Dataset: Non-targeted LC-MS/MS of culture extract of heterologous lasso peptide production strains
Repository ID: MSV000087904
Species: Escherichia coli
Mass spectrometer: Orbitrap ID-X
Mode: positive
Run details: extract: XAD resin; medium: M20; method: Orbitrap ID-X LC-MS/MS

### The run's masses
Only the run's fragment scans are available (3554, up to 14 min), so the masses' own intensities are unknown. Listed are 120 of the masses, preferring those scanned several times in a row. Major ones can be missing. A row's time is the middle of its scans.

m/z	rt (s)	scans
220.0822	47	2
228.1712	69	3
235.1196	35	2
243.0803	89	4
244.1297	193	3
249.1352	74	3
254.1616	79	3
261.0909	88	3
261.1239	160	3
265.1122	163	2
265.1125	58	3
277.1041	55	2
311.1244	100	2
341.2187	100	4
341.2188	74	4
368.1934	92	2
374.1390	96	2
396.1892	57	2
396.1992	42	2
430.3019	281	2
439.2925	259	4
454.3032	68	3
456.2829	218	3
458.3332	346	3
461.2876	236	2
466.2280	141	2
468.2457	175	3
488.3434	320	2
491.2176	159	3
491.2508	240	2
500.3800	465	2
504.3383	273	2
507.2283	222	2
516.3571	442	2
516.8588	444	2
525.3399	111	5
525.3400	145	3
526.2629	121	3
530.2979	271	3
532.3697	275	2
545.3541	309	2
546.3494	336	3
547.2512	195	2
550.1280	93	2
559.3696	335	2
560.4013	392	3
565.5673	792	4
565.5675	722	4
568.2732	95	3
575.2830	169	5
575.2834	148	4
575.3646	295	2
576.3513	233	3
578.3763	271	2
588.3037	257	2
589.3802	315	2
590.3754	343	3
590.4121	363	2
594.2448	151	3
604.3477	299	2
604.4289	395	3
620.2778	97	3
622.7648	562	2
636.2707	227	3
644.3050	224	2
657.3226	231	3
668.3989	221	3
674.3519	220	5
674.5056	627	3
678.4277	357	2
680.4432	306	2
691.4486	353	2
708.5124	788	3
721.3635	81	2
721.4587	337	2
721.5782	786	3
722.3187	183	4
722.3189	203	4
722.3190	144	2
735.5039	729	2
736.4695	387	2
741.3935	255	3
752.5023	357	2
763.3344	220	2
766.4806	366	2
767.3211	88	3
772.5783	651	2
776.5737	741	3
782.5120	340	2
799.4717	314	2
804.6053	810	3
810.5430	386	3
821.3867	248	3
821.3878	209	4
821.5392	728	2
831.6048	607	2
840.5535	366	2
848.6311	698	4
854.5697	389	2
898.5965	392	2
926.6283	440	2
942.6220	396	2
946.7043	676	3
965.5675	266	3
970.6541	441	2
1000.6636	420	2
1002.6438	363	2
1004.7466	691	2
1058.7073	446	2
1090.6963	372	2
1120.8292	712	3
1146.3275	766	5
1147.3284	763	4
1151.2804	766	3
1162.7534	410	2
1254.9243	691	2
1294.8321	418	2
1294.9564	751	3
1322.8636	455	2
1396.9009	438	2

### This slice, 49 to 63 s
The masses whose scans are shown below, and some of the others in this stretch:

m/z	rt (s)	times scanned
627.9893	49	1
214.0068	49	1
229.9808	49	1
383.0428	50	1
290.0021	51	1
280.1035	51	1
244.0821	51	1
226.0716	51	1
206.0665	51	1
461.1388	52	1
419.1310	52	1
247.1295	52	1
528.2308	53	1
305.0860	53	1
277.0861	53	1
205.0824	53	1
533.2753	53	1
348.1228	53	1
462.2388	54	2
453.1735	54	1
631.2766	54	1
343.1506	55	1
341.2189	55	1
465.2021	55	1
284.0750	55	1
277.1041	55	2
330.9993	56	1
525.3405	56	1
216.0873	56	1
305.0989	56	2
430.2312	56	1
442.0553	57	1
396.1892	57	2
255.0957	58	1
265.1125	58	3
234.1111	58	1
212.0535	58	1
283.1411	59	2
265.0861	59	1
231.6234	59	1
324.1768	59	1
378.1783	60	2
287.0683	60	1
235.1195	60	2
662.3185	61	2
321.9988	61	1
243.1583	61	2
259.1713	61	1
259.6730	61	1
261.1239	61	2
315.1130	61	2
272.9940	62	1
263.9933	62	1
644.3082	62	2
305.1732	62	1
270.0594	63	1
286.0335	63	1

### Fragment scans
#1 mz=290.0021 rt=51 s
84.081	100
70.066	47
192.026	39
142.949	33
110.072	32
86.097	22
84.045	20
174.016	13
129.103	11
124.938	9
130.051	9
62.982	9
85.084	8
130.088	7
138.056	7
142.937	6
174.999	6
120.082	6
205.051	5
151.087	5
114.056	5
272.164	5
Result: Fragments with one fitting formula: 86.097 C5H12N+, 84.081 C5H10N+, 84.045 C4H6NO+, 70.066 C4H8N+. Commonly read as 86.097 (leucine or isoleucine immonium), 84.081 (lysine or pipecolate immonium), 84.045 (glutamate or glutamine fragment), though other structures fit.

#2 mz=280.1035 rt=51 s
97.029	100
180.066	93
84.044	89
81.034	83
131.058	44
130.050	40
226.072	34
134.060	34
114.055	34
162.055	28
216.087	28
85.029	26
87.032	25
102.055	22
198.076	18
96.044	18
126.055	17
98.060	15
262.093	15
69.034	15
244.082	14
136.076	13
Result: Ion C10H18NO8+, likely [M+H]+ of C10H17NO8; structure open. Estimated probability 0.97. Class: Carboxylic acids and derivatives.
Peaks: 262.093 C10H16NO7+ (H2O lost); 244.082 C10H14NO6+ (2 H2O lost); 226.072 C10H12NO5+ (3 H2O lost); 216.087 C9H14NO5+ (CH2O2 + H2O lost); 198.076 C9H12NO4+; 180.066 C9H10NO3+; 162.055 C9H8NO2+; 136.076 C8H10NO+; 134.060 C8H8NO+; 130.050 C5H8NO3+; 126.055 C6H8NO2+; 114.055 C5H8NO2+; 102.055 C4H8NO2+; 98.060 C5H8NO+; 97.029 C5H5O2+; 96.044 C5H6NO+; 85.029 C4H5O2+; 84.044 C4H6NO+; 81.034 C5H5O+; 69.034 C4H5O+
Chance of each structure for C10H17NO8 [M+H]+: O=C(O)CCC(NCC1(O)OCC(O)C1O)C(=O)O (in silico) (0.07); O=C(O)CCC(NCC(=O)C(O)C(O)CO)C(=O)O (in silico) (0.04); NC(CCC(=O)O)C(=O)OCC1OC(O)C(O)C1O (0.04); none of these (0.85)

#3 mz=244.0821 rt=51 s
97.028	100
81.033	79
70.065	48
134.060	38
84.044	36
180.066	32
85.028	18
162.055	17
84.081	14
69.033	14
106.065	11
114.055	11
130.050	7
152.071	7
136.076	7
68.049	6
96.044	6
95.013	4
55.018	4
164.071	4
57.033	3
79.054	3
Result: Appears at about the same time as scan 2, and the two masses fit one molecule, C10H17NO8, as [M+H]+ there and [M+H-2H2O]+ here. So this ion is probably C10H14NO6+.
Peaks: 180.066 C9H10NO3+ (CH2O2 + H2O lost); 162.055 C9H8NO2+; 152.071 C8H10NO2+ (C2H4O4 lost); 136.076 C8H10NO+; 134.060 C8H8NO+; 130.050 C5H8NO3+; 114.055 C5H8NO2+; 106.065 C7H8N+; 97.028 C5H5O2+; 96.044 C5H6NO+; 95.013 C5H3O2+; 85.028 C4H5O2+; 84.081 C5H10N+; 84.044 C4H6NO+; 81.033 C5H5O+; 70.065 C4H8N+; 69.033 C4H5O+; 68.049 C4H6N+; 55.018 C3H3O+

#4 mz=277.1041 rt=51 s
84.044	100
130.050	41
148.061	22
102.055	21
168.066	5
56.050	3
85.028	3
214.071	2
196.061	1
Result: Putatively .gamma.-Glutamyl-L-glutamic Acid (C10H16N2O7, [M+H]+): NC(CCC(=O)NC(CCC(=O)O)C(=O)O)C(=O)O Regioisomers cannot be ruled out by MS2. Belongs to Organic acids and derivatives / Carboxylic acids and derivatives.
Peaks: 214.071 C9H12NO5+ (CH5NO2 lost); 196.061 C9H10NO4+; 168.066 C8H10NO3+; 148.061 C5H10NO4+ (piece *NC(CCC(=O)O)C(=O)O); 130.050 C5H8NO3+ (piece *C(=O)CCC(N)C(=O)O); 102.055 C4H8NO2+ (piece *CCC(N)C(=O)O); 85.028 C4H5O2+; 84.044 C4H6NO+; 56.050 C3H6N+

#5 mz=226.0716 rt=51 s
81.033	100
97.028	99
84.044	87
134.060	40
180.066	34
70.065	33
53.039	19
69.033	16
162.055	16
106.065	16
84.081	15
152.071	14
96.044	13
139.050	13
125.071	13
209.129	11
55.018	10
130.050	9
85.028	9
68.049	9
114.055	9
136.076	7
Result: The ion is C10H12NO5+. Estimated probability 1.00. Class: Carboxylic acids and derivatives.
Peaks: 180.066 C9H10NO3+ (CH2O2 lost); 162.055 C9H8NO2+ (CH2O2 + H2O lost); 152.071 C8H10NO2+ (C2H2O3 lost); 136.076 C8H10NO+ (C2H2O4 lost); 134.060 C8H8NO+ (C2H4O4 lost); 130.050 C5H8NO3+ (C5H4O2 lost); 114.055 C5H8NO2+; 106.065 C7H8N+; 97.028 C5H5O2+; 96.044 C5H6NO+; 85.028 C4H5O2+; 84.044 C4H6NO+; 81.033 C5H5O+; 70.065 C4H8N+; 69.033 C4H5O+; 68.049 C4H6N+; 55.018 C3H3O+; 53.039 C4H5+

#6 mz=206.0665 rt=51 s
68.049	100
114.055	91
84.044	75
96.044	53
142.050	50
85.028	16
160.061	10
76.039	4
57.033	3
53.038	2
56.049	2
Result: Ion C7H12NO6+, likely [M+H]+ of C7H11NO6; structure open. Estimated probability 0.99. Class: Carboxylic acids and derivatives.
Peaks: 160.061 C6H10NO4+ (CH2O2 lost); 142.050 C6H8NO3+ (CH2O2 + H2O lost); 114.055 C5H8NO2+ (C2H4O4 lost); 96.044 C5H6NO+; 85.028 C4H5O2+; 84.044 C4H6NO+; 68.049 C4H6N+
Chance of each structure for C7H11NO6 [M+H]+: 2-(carboxymethylamino)pentanedioic acid, O=C(O)CCC(NCC(=O)O)C(=O)O (0.49); none of these (0.51)

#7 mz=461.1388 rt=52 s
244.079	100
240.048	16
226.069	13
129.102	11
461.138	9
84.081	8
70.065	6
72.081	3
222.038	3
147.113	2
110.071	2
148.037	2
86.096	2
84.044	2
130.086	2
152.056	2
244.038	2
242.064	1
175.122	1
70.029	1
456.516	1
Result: Ion C16H26N2NaO12+, likely [M+Na]+ of C16H26N2O12; structure open. Estimated probability 0.93. Class: Organooxygen compounds.
Peaks: 461.138 C16H26N2NaO12+ (precursor); 244.079 C8H15NNaO6+; 240.048 C8H11NNaO6+; 226.069 C8H13NNaO5+; 129.102 C6H13N2O+; 84.081 C5H10N+; 70.065 C4H8N+

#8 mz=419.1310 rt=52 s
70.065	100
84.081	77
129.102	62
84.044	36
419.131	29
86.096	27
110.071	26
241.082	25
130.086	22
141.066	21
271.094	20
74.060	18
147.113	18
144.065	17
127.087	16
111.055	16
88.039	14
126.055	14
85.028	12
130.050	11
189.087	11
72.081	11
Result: Formula candidates: C16H23N2O11+ 0.80. Top candidate: [M+H]+ of C16H22N2O11. Assuming C16H23N2O11+: assigned ions: 271.094 C11H15N2O6+, 241.082 C10H13N2O5+, 189.087 C7H13N2O4+, 147.113 C6H15N2O2+, 144.065 C6H10NO3+, 141.066 C6H9N2O2+, 130.086 C6H12NO2+, 130.050 C5H8NO3+, 129.102 C6H13N2O+, 127.087 C6H11N2O+, 126.055 C6H8NO2+, 111.055 C5H7N2O+, 88.039 C3H6NO2+, 86.096 C5H12N+, 85.028 C4H5O2+, 84.081 C5H10N+, 84.044 C4H6NO+, 74.060 C3H8NO+, 72.081 C4H10N+, 70.065 C4H8N+.

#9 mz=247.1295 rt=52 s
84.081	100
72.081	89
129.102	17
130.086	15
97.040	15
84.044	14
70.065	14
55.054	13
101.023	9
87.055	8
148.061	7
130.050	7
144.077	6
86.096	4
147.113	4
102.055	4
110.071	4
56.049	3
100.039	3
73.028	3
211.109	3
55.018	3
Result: Ion C10H19N2O5+, likely [M+H]+ of C10H18N2O5; structure open. Estimated probability 0.94. Class: Carboxylic acids and derivatives.
Peaks: 148.061 C5H10NO4+ (C5H9NO lost); 147.113 C6H15N2O2+; 130.086 C6H12NO2+; 130.050 C5H8NO3+; 129.102 C6H13N2O+; 102.055 C4H8NO2+; 101.023 C4H5O3+; 97.040 C4H5N2O+; 87.055 C3H7N2O+; 86.096 C5H12N+; 84.081 C5H10N+; 84.044 C4H6NO+; 72.081 C4H10N+; 70.065 C4H8N+; 55.054 C4H7+

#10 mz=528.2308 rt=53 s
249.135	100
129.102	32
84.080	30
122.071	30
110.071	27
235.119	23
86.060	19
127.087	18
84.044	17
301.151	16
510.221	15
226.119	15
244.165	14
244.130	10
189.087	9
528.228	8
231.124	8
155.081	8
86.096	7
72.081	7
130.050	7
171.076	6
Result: Formula candidates: C22H34N5O10+ 0.30. Fragments with one fitting formula: 171.076 C7H11N2O3+, 155.081 C7H11N2O2+, 130.050 C5H8NO3+, 127.087 C6H11N2O+, 122.071 C6H8N3+, 110.071 C5H8N3+, 86.096 C5H12N+, 86.060 C4H8NO+, 84.080 C5H10N+, 84.044 C4H6NO+, 72.081 C4H10N+. Commonly read as 110.071 (histidine immonium), 84.080 (lysine or pipecolate immonium), 84.044 (glutamate or glutamine fragment), though other structures fit.

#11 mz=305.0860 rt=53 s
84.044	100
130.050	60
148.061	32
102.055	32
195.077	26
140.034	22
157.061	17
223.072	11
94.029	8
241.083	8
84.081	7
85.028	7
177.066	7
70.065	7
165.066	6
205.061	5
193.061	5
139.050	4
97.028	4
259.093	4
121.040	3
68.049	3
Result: Fragments with one fitting formula: 157.061 C6H9N2O3+, 148.061 C5H10NO4+, 140.034 C6H6NO3+, 130.050 C5H8NO3+, 102.055 C4H8NO2+, 94.029 C5H4NO+, 85.028 C4H5O2+, 84.081 C5H10N+, 84.044 C4H6NO+, 70.065 C4H8N+. Commonly read as 84.044 (glutamate or glutamine fragment), though other structures fit.

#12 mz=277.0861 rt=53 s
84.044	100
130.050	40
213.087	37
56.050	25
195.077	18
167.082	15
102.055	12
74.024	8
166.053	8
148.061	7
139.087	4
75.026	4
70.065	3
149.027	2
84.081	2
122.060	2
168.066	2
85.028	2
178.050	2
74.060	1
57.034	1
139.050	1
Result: The ion is C10H17N2O5S+. Estimated probability 1.00. Class: Carboxylic acids and derivatives.
Peaks: 213.087 C9H13N2O4+ (CH4OS lost); 195.077 C9H11N2O3+; 167.082 C8H11N2O2+; 166.053 C5H12NO3S+; 148.061 C5H10NO4+; 139.087 C7H11N2O+; 130.050 C5H8NO3+; 102.055 C4H8NO2+; 84.044 C4H6NO+; 74.024 C2H4NO2+; 56.050 C3H6N+

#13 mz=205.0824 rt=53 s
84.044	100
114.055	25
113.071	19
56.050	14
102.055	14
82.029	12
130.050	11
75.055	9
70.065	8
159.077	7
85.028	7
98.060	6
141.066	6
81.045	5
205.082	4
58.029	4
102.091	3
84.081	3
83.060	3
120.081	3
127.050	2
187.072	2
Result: Ion C7H13N2O5+, likely [M+H]+ of C7H12N2O5; structure open. Estimated probability 0.99. Class: Carboxylic acids and derivatives.
Peaks: 205.082 C7H13N2O5+ (precursor); 159.077 C6H11N2O3+ (CH2O2 lost); 141.066 C6H9N2O2+ (CH2O2 + H2O lost); 130.050 C5H8NO3+ (C2H5NO2 lost); 114.055 C5H8NO2+ (C2H5NO3 lost); 113.071 C5H9N2O+ (C2H4O4 lost); 102.055 C4H8NO2+; 98.060 C5H8NO+; 85.028 C4H5O2+; 84.044 C4H6NO+; 82.029 C4H4NO+; 81.045 C4H5N2+; 75.055 C2H7N2O+; 70.065 C4H8N+; 56.050 C3H6N+

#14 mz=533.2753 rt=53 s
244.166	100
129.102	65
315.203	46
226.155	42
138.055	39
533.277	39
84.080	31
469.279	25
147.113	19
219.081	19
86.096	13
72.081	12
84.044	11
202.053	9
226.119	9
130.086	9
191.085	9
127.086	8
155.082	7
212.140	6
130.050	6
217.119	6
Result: Ion C22H41N6O7S+, likely [M+H]+ of C22H40N6O7S; structure open. Estimated probability 0.94. Class: Polypeptides.
Peaks: 533.277 C22H41N6O7S+ (precursor); 469.279 C21H37N6O6+ (CH4OS lost); 315.203 C14H27N4O4+; 244.166 C11H22N3O3+; 226.155 C11H20N3O2+; 226.119 C10H16N3O3+; 217.119 C9H17N2O4+; 212.140 C10H18N3O2+; 202.053 C8H12NO3S+; 191.085 C7H15N2O2S+; 155.082 C7H11N2O2+; 147.113 C6H15N2O2+; 138.055 C7H8NO2+; 130.086 C6H12NO2+; 130.050 C5H8NO3+; 129.102 C6H13N2O+; 127.086 C6H11N2O+; 86.096 C5H12N+; 84.080 C5H10N+; 84.044 C4H6NO+; 72.081 C4H10N+

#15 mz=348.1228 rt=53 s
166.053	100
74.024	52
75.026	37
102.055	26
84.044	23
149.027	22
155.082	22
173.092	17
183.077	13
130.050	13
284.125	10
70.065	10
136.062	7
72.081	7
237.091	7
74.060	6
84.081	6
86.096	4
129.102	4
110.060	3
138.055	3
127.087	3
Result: Best ion formula, uncertain: C13H22N3O6S+. Estimated probability 0.87.
Peaks: 284.125 C12H18N3O5+ (CH4OS lost); 237.091 C8H17N2O4S+; 183.077 C8H11N2O3+; 173.092 C7H13N2O3+; 166.053 C5H12NO3S+; 155.082 C7H11N2O2+; 149.027 C5H9O3S+; 130.050 C5H8NO3+; 102.055 C4H8NO2+; 86.096 C5H12N+; 84.081 C5H10N+; 84.044 C4H6NO+; 75.026 C3H7S+; 74.060 C3H8NO+; 74.024 C2H4NO2+; 72.081 C4H10N+; 70.065 C4H8N+

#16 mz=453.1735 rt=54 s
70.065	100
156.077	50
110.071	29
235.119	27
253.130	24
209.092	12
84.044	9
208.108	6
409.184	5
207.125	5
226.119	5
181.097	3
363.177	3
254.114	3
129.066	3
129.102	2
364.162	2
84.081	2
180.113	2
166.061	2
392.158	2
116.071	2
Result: Formula candidates: C18H25N6O8+ 0.41. Fragments with one fitting formula: 156.077 C6H10N3O2+, 110.071 C5H8N3+, 84.044 C4H6NO+, 70.065 C4H8N+. Commonly read as 110.071 (histidine immonium), 70.065 (proline immonium), though other structures fit.

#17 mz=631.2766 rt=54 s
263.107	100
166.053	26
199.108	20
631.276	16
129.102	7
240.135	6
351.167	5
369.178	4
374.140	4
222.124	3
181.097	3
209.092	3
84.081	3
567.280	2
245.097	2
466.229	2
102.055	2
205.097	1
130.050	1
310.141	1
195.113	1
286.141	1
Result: Ion C26H43N6O10S+, likely [M+H]+ of C26H42N6O10S; structure open. Estimated probability 0.92.
Peaks: 631.276 C26H43N6O10S+ (precursor); 351.167 C16H23N4O5+; 240.135 C11H18N3O3+; 199.108 C9H15N2O3+; 166.053 C5H12NO3S+; 129.102 C6H13N2O+
Chance of each structure for C26H42N6O10S [M+H]+: CS(=O)CCC(NC(=O)C1CCCN1C(=O)C(CCC(=O)O)NC(=O)C(CCCCN)NC(=O)C1CCC(=O)N1)C(=O)O (in silico) (0.21); none of these (0.79)

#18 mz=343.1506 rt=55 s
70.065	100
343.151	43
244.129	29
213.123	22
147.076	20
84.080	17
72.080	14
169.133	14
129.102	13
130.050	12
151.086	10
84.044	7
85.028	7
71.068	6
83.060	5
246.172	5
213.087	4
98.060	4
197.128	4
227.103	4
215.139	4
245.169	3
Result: Best ion formula, uncertain: C15H23N2O7+. Estimated probability 0.59.
Peaks: 343.151 C15H23N2O7+ (precursor); 227.103 C10H15N2O4+; 213.123 C10H17N2O3+; 213.087 C9H13N2O4+; 197.128 C10H17N2O2+; 169.133 C9H17N2O+; 151.086 C8H11N2O+; 147.076 C5H11N2O3+; 130.050 C5H8NO3+; 129.102 C6H13N2O+; 98.060 C5H8NO+; 85.028 C4H5O2+; 84.080 C5H10N+; 84.044 C4H6NO+; 83.060 C4H7N2+; 72.080 C4H10N+; 70.065 C4H8N+

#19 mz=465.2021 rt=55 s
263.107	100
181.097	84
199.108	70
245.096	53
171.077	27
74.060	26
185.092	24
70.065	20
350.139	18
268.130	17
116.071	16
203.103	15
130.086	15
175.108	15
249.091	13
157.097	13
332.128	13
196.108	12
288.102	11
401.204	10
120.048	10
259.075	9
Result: Ion C18H33N4O8S+, likely [M+H]+ of C18H32N4O8S; structure open. Estimated probability 0.99. Class: Polypeptides.
Peaks: 401.204 C17H29N4O7+ (CH4OS lost); 350.139 C13H24N3O6S+; 332.128 C13H22N3O5S+; 288.102 C11H18N3O4S+; 268.130 C12H18N3O4+; 263.107 C10H19N2O4S+; 259.075 C10H15N2O4S+; 203.103 C8H15N2O4+; 199.108 C9H15N2O3+; 196.108 C9H14N3O2+; 185.092 C8H13N2O3+; 181.097 C9H13N2O2+; 175.108 C7H15N2O3+; 171.077 C7H11N2O3+; 157.097 C7H13N2O2+; 130.086 C6H12NO2+; 120.048 C4H10NOS+; 116.071 C5H10NO2+; 74.060 C3H8NO+; 70.065 C4H8N+
Chance of each structure for C18H32N4O8S [M+H]+: CC(O)C(N)C(=O)NC(C(=O)NC(CCS(C)=O)C(=O)N1CCCC1C(=O)O)C(C)O (in silico) (0.10); none of these (0.90)

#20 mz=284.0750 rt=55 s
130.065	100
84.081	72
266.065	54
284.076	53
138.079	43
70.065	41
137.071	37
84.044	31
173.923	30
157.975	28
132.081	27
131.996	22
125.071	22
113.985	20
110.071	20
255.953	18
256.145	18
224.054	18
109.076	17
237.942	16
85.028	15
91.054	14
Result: Best ion formula, uncertain: C10H15NNaO7+. This ion alone may not settle the call. Estimated probability 0.88.
Peaks: 284.076 C10H15NNaO7+ (precursor); 266.065 C10H13NNaO6+ (H2O lost); 224.054 C8H11NNaO5+ (C2H4O2 lost); 132.081 C9H10N+; 130.065 C9H8N+; 91.054 C7H7+; 85.028 C4H5O2+; 84.081 C5H10N+; 84.044 C4H6NO+; 70.065 C4H8N+

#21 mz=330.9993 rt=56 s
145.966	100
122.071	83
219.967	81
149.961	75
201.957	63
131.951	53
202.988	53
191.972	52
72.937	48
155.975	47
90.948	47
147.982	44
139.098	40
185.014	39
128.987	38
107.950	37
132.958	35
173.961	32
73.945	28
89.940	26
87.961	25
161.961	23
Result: Likely inorganic or metal-containing ion. Estimated probability 0.80.

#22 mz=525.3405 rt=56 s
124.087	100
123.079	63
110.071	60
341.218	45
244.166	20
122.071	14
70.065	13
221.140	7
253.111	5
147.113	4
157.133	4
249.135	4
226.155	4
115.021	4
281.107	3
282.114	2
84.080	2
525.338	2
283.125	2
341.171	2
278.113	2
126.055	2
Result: Ion C25H45N6O6+, likely [M+H]+ of C25H44N6O6; structure open. Estimated probability 0.96. Class: Polypeptides.
Peaks: 525.338 C25H45N6O6+ (precursor); 341.218 C16H29N4O4+; 249.135 C12H17N4O2+; 244.166 C11H22N3O3+; 226.155 C11H20N3O2+; 157.133 C8H17N2O+; 147.113 C6H15N2O2+; 124.087 C6H10N3+; 123.079 C6H9N3+•; 122.071 C6H8N3+; 110.071 C5H8N3+; 70.065 C4H8N+

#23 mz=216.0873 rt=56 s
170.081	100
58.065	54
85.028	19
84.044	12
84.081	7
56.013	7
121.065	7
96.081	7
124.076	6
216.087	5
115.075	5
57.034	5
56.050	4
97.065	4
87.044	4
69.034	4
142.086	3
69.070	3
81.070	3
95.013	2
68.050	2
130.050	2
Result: Ion C9H14NO5+, likely [M+H]+ of C9H13NO5; structure open. Estimated probability 0.98.
Peaks: 216.087 C9H14NO5+ (precursor); 170.081 C8H12NO3+ (CH2O2 lost); 124.076 C7H10NO+ (C2H4O4 lost); 121.065 C8H9O+ (CH5NO4 lost); 115.075 C6H11O2+; 96.081 C6H10N+; 85.028 C4H5O2+; 84.081 C5H10N+; 84.044 C4H6NO+; 58.065 C3H8N+; 57.034 C3H5O+; 56.050 C3H6N+; 56.013 C2H2NO+
Chance of each structure for C9H13NO5 [M+H]+: 1-(1-carboxypropyl)-5-oxopyrrolidine-3-carboxylic acid, CCC(C(=O)O)N1CC(C(=O)O)CC1=O (0.22); CCC(C(=O)O)N1C(=O)CCC1C(=O)O (in silico) (0.04); none of these (0.74)

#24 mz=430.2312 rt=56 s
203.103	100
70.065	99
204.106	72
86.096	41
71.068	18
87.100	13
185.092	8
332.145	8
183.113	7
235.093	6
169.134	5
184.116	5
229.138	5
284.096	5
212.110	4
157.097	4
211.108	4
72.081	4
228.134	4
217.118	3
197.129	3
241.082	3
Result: Ion C18H32N5O7+, likely [M+H]+ of C18H31N5O7; structure open. Estimated probability 0.95. Class: Polypeptides.
Peaks: 332.145 C13H22N3O7+ (C5H10N2 lost); 235.093 C8H15N2O6+; 228.134 C10H18N3O3+; 211.108 C10H15N2O3+; 203.103 C8H15N2O4+; 185.092 C8H13N2O3+; 183.113 C9H15N2O2+; 169.134 C9H17N2O+; 157.097 C7H13N2O2+; 86.096 C5H12N+; 72.081 C4H10N+; 70.065 C4H8N+
Chance of each structure for C18H31N5O7 [M+H]+: CCC(C)C(N)C(=O)NC(CC(N)=O)C(=O)N1CCCC1C(=O)NC(CO)C(=O)O (in silico) (0.14); none of these (0.86)

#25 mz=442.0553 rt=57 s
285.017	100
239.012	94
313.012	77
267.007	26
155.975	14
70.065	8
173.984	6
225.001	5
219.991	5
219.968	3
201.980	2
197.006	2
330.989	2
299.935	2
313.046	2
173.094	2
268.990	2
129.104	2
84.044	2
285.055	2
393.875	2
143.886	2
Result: Losses from the precursor: C5H7NO3 to 313.012. Fragments with one fitting formula: 70.065 C4H8N+.

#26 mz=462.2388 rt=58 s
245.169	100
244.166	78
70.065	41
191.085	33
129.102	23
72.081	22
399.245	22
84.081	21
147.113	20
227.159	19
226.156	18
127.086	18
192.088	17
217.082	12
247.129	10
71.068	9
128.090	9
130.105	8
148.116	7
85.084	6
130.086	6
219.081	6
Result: Ion C19H36N5O6S+, likely [M+H]+ of C19H35N5O6S; structure open. Estimated probability 0.92. Class: Polypeptides.
Peaks: 247.129 C10H19N2O5+; 245.169 C12H25N2OS+; 244.166 C11H22N3O3+; 227.159 C12H23N2S+; 226.156 C11H20N3O2+; 217.082 C8H13N2O5+; 192.088 C8H10N5O+; 147.113 C6H15N2O2+; 130.086 C6H12NO2+; 129.102 C6H13N2O+; 127.086 C6H11N2O+; 84.081 C5H10N+; 72.081 C4H10N+; 70.065 C4H8N+

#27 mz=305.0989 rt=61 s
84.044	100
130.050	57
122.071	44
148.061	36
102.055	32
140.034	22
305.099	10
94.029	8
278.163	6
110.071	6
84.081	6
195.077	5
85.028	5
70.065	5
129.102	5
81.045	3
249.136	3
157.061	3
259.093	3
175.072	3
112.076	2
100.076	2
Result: Ion C11H17N2O8+, likely [M+H]+ of C11H16N2O8; structure open. Estimated probability 0.95. Class: Carboxylic acids and derivatives.
Peaks: 305.099 C11H17N2O8+ (precursor); 195.077 C9H11N2O3+; 148.061 C5H10NO4+; 140.034 C6H6NO3+; 130.050 C5H8NO3+; 129.102 C6H13N2O+; 102.055 C4H8NO2+; 94.029 C5H4NO+; 85.028 C4H5O2+; 84.081 C5H10N+; 84.044 C4H6NO+; 70.065 C4H8N+
Chance of each structure for C11H16N2O8 [M+H]+: NC(CCC(=O)O)C(=O)C(=O)NC(CCC(=O)O)C(=O)O (0.05); O=C(O)CCC(N=CNC(CCC(=O)O)C(=O)O)C(=O)O (in silico) (0.05); none of these (0.90)

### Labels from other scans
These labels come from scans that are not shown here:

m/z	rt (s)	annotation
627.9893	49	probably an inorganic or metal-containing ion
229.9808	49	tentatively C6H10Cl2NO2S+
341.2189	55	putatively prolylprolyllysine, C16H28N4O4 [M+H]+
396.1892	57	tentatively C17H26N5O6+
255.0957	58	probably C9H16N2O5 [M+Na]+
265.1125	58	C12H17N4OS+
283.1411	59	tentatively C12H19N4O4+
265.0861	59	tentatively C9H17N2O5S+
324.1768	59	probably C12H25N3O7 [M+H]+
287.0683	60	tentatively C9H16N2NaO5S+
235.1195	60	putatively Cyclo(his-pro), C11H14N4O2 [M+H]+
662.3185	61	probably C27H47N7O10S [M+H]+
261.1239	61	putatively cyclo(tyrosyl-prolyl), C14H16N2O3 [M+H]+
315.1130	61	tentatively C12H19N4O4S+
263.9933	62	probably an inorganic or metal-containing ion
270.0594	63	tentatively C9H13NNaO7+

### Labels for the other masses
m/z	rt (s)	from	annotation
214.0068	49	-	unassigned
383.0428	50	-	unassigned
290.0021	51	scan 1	unassigned
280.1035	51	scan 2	probably C10H17NO8 [M+H]+
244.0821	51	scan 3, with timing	probably [M+H-2H2O]+ of the molecule that gives 280.1035 (C10H17NO8)
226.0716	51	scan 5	C10H12NO5+
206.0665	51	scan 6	probably C7H11NO6 [M+H]+
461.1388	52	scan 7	probably C16H26N2O12 [M+Na]+
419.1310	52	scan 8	unassigned
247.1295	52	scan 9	probably C10H18N2O5 [M+H]+
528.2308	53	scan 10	unassigned
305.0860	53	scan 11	unassigned
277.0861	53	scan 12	C10H17N2O5S+
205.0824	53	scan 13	probably C7H12N2O5 [M+H]+
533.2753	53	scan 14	probably C22H40N6O7S [M+H]+
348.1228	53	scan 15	tentatively C13H22N3O6S+
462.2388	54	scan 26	probably C19H35N5O6S [M+H]+
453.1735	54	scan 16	unassigned
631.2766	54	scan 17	probably C26H42N6O10S [M+H]+
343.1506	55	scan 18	tentatively C15H23N2O7+
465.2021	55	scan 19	probably C18H32N4O8S [M+H]+
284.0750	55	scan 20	tentatively C10H15NNaO7+
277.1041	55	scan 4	putatively .gamma.-Glutamyl-L-glutamic Acid, C10H16N2O7 [M+H]+
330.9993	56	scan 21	probably an inorganic or metal-containing ion
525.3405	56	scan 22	probably C25H44N6O6 [M+H]+
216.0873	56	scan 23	probably C9H13NO5 [M+H]+
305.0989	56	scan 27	probably C11H16N2O8 [M+H]+
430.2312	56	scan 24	probably C18H31N5O7 [M+H]+
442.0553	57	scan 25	unassigned
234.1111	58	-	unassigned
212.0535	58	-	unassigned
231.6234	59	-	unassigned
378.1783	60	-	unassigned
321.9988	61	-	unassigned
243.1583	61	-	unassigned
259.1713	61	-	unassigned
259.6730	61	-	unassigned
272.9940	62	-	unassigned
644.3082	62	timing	probably [M+H-H2O]+ of the molecule that gives 662.3185 (C27H47N7O10S)
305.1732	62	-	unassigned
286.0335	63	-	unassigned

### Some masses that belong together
- At 51 s, 2 masses probably come from one molecule, C10H17NO8: 280.1035 [M+H]+ and 244.0821 [M+H-2H2O]+.
- At 61 s, 2 masses probably come from one molecule, C27H47N7O10S: 662.3185 [M+H]+ and 644.3082 [M+H-H2O]+.